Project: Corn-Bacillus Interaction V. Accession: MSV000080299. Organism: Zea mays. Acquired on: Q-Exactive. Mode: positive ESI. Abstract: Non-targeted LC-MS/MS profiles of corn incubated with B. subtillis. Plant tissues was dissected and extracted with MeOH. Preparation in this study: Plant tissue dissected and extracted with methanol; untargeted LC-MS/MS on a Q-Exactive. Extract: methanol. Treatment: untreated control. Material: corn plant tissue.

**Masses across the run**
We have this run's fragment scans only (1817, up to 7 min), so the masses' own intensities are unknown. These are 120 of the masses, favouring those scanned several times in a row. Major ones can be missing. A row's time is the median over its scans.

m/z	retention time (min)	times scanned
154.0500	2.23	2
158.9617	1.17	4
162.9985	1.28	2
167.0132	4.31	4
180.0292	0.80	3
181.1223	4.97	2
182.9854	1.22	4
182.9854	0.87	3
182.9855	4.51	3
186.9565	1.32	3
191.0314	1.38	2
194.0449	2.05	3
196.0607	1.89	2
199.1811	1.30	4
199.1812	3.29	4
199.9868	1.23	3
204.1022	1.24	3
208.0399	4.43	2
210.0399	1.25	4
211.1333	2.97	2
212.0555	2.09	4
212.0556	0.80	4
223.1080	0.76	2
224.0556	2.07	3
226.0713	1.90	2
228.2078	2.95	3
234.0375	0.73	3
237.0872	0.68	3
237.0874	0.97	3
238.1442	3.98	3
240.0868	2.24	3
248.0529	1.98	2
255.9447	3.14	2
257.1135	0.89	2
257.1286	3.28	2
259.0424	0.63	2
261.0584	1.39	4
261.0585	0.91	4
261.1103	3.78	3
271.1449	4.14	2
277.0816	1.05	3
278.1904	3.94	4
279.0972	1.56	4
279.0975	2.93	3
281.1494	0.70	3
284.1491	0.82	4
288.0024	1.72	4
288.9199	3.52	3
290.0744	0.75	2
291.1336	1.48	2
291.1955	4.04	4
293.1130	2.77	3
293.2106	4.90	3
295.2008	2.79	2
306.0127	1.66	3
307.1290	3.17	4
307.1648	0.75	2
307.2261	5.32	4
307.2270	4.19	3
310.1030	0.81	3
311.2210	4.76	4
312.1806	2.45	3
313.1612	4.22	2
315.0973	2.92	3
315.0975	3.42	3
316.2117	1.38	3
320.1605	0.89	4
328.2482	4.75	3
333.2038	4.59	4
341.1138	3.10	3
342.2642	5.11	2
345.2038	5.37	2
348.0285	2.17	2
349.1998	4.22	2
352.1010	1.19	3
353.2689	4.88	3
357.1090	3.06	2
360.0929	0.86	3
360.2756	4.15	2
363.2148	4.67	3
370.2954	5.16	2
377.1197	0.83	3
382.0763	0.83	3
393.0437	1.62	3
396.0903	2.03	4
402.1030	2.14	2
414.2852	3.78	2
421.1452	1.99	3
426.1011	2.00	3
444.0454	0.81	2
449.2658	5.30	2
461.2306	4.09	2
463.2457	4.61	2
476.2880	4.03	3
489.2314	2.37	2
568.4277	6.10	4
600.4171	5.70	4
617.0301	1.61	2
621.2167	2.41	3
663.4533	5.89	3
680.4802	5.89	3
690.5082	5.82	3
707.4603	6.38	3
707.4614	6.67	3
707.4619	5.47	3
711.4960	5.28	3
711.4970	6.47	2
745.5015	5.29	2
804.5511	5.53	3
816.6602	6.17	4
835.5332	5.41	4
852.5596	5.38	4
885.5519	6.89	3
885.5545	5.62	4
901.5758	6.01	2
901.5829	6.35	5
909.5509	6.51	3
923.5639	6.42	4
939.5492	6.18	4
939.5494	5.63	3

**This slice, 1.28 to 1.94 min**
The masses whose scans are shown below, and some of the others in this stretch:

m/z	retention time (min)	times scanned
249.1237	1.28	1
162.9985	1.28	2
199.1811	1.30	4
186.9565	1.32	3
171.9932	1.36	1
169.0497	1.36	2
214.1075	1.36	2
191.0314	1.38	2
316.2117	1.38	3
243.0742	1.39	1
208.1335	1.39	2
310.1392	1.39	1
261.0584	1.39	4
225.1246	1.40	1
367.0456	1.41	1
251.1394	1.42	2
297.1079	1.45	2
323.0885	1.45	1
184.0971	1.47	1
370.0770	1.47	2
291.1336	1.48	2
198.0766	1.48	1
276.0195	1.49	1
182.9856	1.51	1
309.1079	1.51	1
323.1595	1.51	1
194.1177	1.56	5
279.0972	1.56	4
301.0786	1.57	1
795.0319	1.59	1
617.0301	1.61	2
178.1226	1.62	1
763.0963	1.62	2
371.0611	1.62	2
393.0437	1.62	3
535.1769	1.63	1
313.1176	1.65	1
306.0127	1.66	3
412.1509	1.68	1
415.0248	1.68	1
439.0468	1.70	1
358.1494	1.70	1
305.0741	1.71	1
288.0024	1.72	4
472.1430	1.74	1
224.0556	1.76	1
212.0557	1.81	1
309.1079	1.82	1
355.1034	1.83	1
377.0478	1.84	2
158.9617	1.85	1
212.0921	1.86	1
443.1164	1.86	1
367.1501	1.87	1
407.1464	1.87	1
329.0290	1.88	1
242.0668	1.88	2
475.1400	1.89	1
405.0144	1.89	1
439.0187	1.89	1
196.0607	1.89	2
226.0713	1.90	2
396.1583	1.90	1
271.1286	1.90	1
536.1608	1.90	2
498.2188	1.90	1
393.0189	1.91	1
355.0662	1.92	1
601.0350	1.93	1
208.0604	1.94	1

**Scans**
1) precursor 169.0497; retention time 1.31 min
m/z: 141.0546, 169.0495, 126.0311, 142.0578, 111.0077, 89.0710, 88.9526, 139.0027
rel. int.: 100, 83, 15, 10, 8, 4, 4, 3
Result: Assigned ions: 141.0546 C7H9O3+, 111.0077 C5H3O3+. C8H9O4+; most likely C8H8O4 as [M+H]+. No structure assigned. (p = 0.99) Class: Organooxygen compounds.

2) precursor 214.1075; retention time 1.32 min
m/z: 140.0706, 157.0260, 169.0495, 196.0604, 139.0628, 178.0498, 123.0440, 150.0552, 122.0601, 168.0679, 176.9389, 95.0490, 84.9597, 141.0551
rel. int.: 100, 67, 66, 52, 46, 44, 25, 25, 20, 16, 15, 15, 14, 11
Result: Peaks explained: 169.0495 C8H9O4+, 140.0706 C7H10NO2+, 123.0440 C7H7O2+. The ion is C10H16NO4+. (p = 0.90)

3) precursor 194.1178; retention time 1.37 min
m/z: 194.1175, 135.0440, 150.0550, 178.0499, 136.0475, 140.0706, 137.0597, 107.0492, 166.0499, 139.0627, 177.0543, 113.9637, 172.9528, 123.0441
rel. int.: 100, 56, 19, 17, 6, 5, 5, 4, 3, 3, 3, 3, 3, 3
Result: The ion is C11H16NO2+. (p = 0.98)

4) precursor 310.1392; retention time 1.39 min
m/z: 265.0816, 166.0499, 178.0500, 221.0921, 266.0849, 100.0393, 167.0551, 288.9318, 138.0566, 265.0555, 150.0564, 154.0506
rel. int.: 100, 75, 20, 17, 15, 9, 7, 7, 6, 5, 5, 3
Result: Mass differences fit C2H7N to 265.0816. Best ion formula, uncertain: C14H20N3O5+. (p = 0.78)

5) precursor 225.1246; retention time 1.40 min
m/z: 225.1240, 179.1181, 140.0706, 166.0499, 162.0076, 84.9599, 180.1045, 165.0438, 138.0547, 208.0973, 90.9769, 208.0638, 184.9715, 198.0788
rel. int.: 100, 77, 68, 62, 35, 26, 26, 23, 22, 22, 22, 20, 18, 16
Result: Mass differences fit NH3 to 208.0973, CH2O2 to 179.1181, C3H9N to 166.0499. Formula candidates: C11H17N2O3+ 0.58. If right, neutral C11H16N2O3, [M+H]+. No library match.

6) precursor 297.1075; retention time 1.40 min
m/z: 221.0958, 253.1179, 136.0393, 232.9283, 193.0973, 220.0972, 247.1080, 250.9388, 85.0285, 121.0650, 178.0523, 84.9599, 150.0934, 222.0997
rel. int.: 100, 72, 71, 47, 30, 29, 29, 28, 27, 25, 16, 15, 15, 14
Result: Mass differences fit CO2 to 253.1179. Best ion formula, uncertain: C13H17N2O6+. This scan alone may not settle the call.

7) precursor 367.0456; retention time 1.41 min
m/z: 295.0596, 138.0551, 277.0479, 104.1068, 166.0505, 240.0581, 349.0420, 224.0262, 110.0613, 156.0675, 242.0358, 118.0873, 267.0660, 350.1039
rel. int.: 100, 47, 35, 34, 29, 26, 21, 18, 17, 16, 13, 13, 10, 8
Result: By mass alone: 138.0551 C7H8NO2+, 104.1068 C5H14NO+. Formula candidates: C12H17ClN2O7P+ 0.10. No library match.

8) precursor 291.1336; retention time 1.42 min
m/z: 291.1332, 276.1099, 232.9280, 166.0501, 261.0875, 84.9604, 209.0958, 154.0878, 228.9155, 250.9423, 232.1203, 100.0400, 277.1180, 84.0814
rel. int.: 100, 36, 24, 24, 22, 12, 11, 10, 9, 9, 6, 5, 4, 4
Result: By mass alone: 100.0400 C4H6NO2+, 84.0814 C5H10N+. Formula: undetermined. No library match.

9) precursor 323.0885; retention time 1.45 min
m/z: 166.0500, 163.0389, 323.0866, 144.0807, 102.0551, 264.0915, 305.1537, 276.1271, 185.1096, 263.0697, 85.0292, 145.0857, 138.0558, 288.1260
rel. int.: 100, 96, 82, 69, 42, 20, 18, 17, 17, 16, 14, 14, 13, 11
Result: By mass alone: 144.0807 C10H10N+, 138.0558 C7H8NO2+, 102.0551 C4H8NO2+, 85.0292 C4H5O2+. Formula candidates: C14H15N2O7+ 0.11. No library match.

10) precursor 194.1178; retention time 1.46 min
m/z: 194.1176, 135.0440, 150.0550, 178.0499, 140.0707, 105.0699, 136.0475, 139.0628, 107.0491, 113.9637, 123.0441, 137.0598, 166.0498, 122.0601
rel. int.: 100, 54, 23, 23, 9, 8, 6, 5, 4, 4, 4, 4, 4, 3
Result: Assigned ions: 150.0550 C8H8NO2+, 135.0440 C8H7O2+. The ion is C11H16NO2+. (p = 0.98)

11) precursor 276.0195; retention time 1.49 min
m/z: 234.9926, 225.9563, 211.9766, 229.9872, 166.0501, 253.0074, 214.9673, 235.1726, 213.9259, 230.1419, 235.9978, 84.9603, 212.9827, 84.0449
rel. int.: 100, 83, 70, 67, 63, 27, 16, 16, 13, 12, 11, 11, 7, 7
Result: By mass alone: 84.0449 C4H6NO+. Formula: undetermined. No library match.

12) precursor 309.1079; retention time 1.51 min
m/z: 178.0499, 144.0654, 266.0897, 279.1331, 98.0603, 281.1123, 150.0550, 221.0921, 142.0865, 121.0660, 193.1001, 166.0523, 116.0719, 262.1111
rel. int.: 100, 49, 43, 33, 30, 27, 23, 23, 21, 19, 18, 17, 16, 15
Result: Mass differences fit CO to 281.1123. By mass alone: 144.0654 C6H10NO3+, 142.0865 C7H12NO2+, 98.0603 C5H8NO+. Formula candidates: C14H17N2O6+ 0.47. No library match.

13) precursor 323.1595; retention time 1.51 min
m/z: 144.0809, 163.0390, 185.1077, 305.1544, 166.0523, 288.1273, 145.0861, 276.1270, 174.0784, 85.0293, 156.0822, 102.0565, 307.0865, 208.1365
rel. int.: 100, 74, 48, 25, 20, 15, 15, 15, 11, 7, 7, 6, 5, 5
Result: C16H23N2O5+; most likely C16H22N2O5 as [M+H]+. No structure assigned. (p = 0.90).
Chance of each structure for C16H22N2O5 [M+H]+: OCC1OC(O)C(NCCc2c[nH]c3ccccc23)C(O)C1O (in silico) (0.09); O=CC(NCCc1c[nH]c2ccccc12)C(O)C(O)C(O)CO (in silico) (0.03); OCC1OC(NCCc2c[nH]c3ccccc23)C(O)C(O)C1O (in silico) (0.03); something else (0.85)

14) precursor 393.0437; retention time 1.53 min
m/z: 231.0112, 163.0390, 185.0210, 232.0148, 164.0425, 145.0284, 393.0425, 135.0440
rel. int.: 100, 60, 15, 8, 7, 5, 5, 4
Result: Assigned ions: 231.0112 C6H8NaO8+, 185.0210 C9H6NaO3+, 163.0390 C9H7O3+, 145.0284 C9H5O2+. [M+Na]+ of C15H14O11; best candidate, uncertain: 2-O-Caffeoylhydroxycitric acid, O=C(O)CC(O)(C(=O)O)C(OC(=O)C=Cc1ccc(O)c(O)c1)C(=O)O. (p = 0.59).
Chance of each structure for C15H14O11 [M+Na]+: 2-O-Caffeoylhydroxycitric acid, O=C(O)CC(O)(C(=O)O)C(OC(=O)C=Cc1ccc(O)c(O)c1)C(=O)O (0.59); something else (0.41)

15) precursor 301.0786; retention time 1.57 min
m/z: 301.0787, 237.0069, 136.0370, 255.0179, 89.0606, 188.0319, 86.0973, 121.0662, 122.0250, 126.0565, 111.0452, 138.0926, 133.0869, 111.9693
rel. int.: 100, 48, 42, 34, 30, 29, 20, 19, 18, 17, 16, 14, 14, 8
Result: By mass alone: 89.0606 C4H9O2+, 86.0973 C5H12N+. Formula: undetermined. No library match.

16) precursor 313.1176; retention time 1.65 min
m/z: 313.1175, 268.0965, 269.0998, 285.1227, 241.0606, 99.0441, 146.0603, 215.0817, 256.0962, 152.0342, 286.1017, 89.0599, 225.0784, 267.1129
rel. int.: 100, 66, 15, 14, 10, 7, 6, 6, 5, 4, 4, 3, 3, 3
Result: Reads as metal adduct ion. (p = 0.52)

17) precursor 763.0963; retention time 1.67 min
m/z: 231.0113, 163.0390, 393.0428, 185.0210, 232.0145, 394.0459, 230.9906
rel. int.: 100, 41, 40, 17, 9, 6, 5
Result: Elutes with scan 14, and together they fit one molecule, C15H14O11, as [M+Na]+ there and [2M+Na]+ here. So this ion is probably C30H28NaO22+.

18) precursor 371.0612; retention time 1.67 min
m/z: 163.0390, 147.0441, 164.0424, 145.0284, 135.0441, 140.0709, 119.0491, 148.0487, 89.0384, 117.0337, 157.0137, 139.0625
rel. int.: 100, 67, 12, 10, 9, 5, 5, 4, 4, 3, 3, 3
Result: Appears at about the same time as scan 14, and the two masses fit one molecule, C15H14O11, as [M+Na]+ there and [M+H]+ here. So this ion is probably C15H15O11+.
Chance of each structure for C15H14O11 [M+H]+: 2-O-Caffeoylhydroxycitric acid, O=C(O)CC(O)(C(=O)O)C(OC(=O)C=Cc1ccc(O)c(O)c1)C(=O)O (0.27); something else (0.73)

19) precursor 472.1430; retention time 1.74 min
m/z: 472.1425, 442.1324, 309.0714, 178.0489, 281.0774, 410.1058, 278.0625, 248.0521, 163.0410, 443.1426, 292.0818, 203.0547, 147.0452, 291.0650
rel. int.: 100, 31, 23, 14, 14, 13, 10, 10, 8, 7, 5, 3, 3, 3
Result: Mass differences fit CH2O to 442.1324. Formula: undetermined. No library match.

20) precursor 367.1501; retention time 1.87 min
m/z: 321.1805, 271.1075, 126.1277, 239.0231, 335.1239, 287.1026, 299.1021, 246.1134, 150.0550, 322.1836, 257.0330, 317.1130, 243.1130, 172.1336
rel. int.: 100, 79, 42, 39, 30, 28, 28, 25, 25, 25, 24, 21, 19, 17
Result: Mass differences fit CH4O to 335.1239. C17H23N2O7+; most likely C17H22N2O7 as [M+H]+. No structure assigned. This scan alone may not settle the call. (p = 0.72)

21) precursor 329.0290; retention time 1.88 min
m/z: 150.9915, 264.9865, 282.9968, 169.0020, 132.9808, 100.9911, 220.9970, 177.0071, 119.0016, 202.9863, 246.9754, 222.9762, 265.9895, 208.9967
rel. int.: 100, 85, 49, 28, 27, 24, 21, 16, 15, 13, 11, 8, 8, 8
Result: Reads as calcium adduct ion (CaC10H13N2O8+). (p = 0.66)

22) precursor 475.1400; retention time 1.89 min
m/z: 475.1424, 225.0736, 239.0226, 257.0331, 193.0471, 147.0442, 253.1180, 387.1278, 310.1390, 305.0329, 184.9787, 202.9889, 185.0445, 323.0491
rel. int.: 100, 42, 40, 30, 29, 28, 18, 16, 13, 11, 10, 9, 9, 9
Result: Peaks explained: 225.0736 C9H14NaO5+, 193.0471 C8H10NaO4+, 185.0445 C8H9O5+, 147.0442 C9H7O2+. Best ion formula, uncertain: C18H28NaO13+. (p = 0.65)

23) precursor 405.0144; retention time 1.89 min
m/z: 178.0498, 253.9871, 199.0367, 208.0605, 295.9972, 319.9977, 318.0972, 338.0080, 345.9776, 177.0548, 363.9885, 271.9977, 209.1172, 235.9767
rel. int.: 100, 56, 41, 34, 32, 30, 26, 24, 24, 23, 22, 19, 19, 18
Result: Reads as calcium adduct ion (CaC11H15N3O9S+). (p = 0.61)

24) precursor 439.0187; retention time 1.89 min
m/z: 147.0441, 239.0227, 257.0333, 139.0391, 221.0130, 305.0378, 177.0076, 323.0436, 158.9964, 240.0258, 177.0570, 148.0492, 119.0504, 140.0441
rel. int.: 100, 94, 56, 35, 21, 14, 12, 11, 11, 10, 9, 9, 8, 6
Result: By mass alone: 139.0391 C7H7O3+. Formula candidates: C11H17N2NaO11PS+ 0.39. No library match.

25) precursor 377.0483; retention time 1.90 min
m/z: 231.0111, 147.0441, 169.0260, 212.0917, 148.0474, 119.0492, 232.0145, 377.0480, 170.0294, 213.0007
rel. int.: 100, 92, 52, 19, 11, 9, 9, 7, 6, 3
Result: Fragments: 231.0111 C6H8NaO8+, 169.0260 C9H6NaO2+, 147.0441 C9H7O2+. [M+Na]+ of C15H14O10; best candidate, uncertain: O=C(O)CC(O)(C(=O)O)C(OC(=O)C=Cc1ccc(O)cc1)C(=O)O. (p = 0.61).
Chance of each structure for C15H14O10 [M+Na]+: O=C(O)CC(O)(C(=O)O)C(OC(=O)C=Cc1ccc(O)cc1)C(=O)O (0.61); something else (0.39)

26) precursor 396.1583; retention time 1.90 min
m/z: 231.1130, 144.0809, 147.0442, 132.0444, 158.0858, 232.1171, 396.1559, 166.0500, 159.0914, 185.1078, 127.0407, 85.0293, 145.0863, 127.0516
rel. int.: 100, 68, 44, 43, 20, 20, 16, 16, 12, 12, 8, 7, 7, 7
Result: By mass alone: 159.0914 C10H11N2+, 144.0809 C10H10N+, 85.0293 C4H5O2+. Formula: undetermined. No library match.

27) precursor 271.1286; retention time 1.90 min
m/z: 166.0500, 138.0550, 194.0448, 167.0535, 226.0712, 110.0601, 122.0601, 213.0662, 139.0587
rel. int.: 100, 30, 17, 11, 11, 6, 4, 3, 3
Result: Mass differences fit C2H7N to 226.0712. Best ion formula, uncertain: C12H19N2O5+. (p = 0.52).
Chance of each structure for C12H15NO5 [M+NH4]+: CCOC1Oc2cc(OC)ccc2N(OC)C1=O (in silico) (0.11); something else (0.89)

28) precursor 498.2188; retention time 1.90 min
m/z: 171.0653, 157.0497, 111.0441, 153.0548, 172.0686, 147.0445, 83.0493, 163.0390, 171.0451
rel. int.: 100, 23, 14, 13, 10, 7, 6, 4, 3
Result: Assigned product ions: 171.0653 C8H11O4+, 157.0497 C7H9O4+, 153.0548 C8H9O3+, 147.0445 C9H7O2+, 111.0441 C6H7O2+, 83.0493 C5H7O+. C20H36NO13+; most likely C20H32O13 as [M+NH4]+. No structure assigned. (p = 0.83)

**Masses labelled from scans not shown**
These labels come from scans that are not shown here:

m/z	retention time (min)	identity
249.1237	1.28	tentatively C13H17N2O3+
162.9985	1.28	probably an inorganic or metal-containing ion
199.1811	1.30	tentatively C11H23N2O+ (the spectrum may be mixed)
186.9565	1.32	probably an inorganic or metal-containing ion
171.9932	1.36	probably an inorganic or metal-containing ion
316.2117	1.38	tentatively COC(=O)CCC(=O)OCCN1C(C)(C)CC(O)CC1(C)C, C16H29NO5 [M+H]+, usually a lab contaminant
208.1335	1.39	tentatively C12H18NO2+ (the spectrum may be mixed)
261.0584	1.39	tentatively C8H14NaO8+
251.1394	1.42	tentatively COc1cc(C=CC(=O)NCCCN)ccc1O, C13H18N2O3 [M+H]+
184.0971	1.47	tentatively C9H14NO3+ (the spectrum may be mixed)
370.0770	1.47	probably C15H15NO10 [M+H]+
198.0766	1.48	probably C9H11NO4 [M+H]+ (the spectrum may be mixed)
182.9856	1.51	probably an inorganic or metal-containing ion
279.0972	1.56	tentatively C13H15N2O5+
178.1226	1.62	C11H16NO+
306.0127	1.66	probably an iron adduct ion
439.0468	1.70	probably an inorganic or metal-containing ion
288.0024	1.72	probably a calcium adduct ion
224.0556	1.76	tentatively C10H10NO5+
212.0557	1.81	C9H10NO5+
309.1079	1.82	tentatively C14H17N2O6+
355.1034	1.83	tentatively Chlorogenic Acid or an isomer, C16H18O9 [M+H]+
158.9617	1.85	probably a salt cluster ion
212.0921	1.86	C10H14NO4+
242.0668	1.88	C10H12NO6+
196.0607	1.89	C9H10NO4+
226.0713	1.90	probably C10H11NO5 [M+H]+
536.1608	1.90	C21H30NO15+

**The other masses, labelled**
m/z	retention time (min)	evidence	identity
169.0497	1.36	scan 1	probably C8H8O4 [M+H]+
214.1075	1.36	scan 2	C10H16NO4+
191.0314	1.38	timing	probably [M+Na]+ of the molecule that gives 169.0497 (C8H8O4)
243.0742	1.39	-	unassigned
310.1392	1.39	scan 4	tentatively C14H20N3O5+
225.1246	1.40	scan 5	unassigned
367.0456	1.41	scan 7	unassigned
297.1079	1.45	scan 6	tentatively C13H17N2O6+
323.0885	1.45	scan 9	unassigned
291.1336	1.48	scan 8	unassigned
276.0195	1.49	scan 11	unassigned
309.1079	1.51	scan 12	unassigned
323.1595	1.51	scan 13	probably C16H22N2O5 [M+H]+
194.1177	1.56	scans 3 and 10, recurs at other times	C11H16NO2+ (perhaps background, or a peak's tail)
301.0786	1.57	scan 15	unassigned
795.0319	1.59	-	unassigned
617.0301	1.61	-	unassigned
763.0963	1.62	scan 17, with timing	probably [2M+Na]+ of the molecule that gives 393.0437 (tentatively 2-O-Caffeoylhydroxycitric acid)
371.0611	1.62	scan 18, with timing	probably [M+H]+ of the molecule that gives 393.0437 (tentatively 2-O-Caffeoylhydroxycitric acid)
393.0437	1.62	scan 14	tentatively 2-O-Caffeoylhydroxycitric acid, C15H14O11 [M+Na]+
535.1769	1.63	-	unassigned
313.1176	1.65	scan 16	probably a metal adduct ion
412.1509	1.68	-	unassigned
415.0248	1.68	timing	probably [M+2Na-H]+ of the molecule that gives 393.0437 (tentatively 2-O-Caffeoylhydroxycitric acid)
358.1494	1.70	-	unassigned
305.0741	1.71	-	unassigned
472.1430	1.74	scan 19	unassigned
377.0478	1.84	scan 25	tentatively O=C(O)CC(O)(C(=O)O)C(OC(=O)C=Cc1ccc(O)cc1)C(=O)O, C15H14O10 [M+Na]+
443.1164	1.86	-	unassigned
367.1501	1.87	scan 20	probably C17H22N2O7 [M+H]+
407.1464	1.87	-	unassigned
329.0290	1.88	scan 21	probably a calcium adduct ion
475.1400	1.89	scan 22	tentatively C18H28NaO13+
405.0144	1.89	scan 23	probably a calcium adduct ion
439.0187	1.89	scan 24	unassigned
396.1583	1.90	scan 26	unassigned
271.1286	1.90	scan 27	tentatively C12H19N2O5+
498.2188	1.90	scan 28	probably C20H32O13 [M+NH4]+
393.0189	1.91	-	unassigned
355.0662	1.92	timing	probably [M+H]+ of the molecule that gives 377.0478 (C15H14O10)
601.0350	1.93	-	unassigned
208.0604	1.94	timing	probably [M+H-H2O]+ of the molecule that gives 226.0713 (C10H11NO5)

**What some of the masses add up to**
- At 1.36 min, 2 masses probably come from one molecule, C8H8O4: 169.0497 [M+H]+ and 191.0314 [M+Na]+.
- At 1.62 min, 4 masses probably come from one molecule, tentatively 2-O-Caffeoylhydroxycitric acid (C15H14O11): 393.0437 [M+Na]+, 371.0611 [M+H]+, 415.0248 [M+2Na-H]+ and 763.0963 [2M+Na]+.
- At 1.84 min, 2 masses probably come from one molecule, tentatively O=C(O)CC(O)(C(=O)O)C(OC(=O)C=Cc1ccc(O)cc1)C(=O)O (C15H14O10): 377.0478 [M+Na]+ and 355.0662 [M+H]+.
- At 1.90 min, 2 masses probably come from one molecule, C10H11NO5: 226.0713 [M+H]+ and 208.0604 [M+H-H2O]+.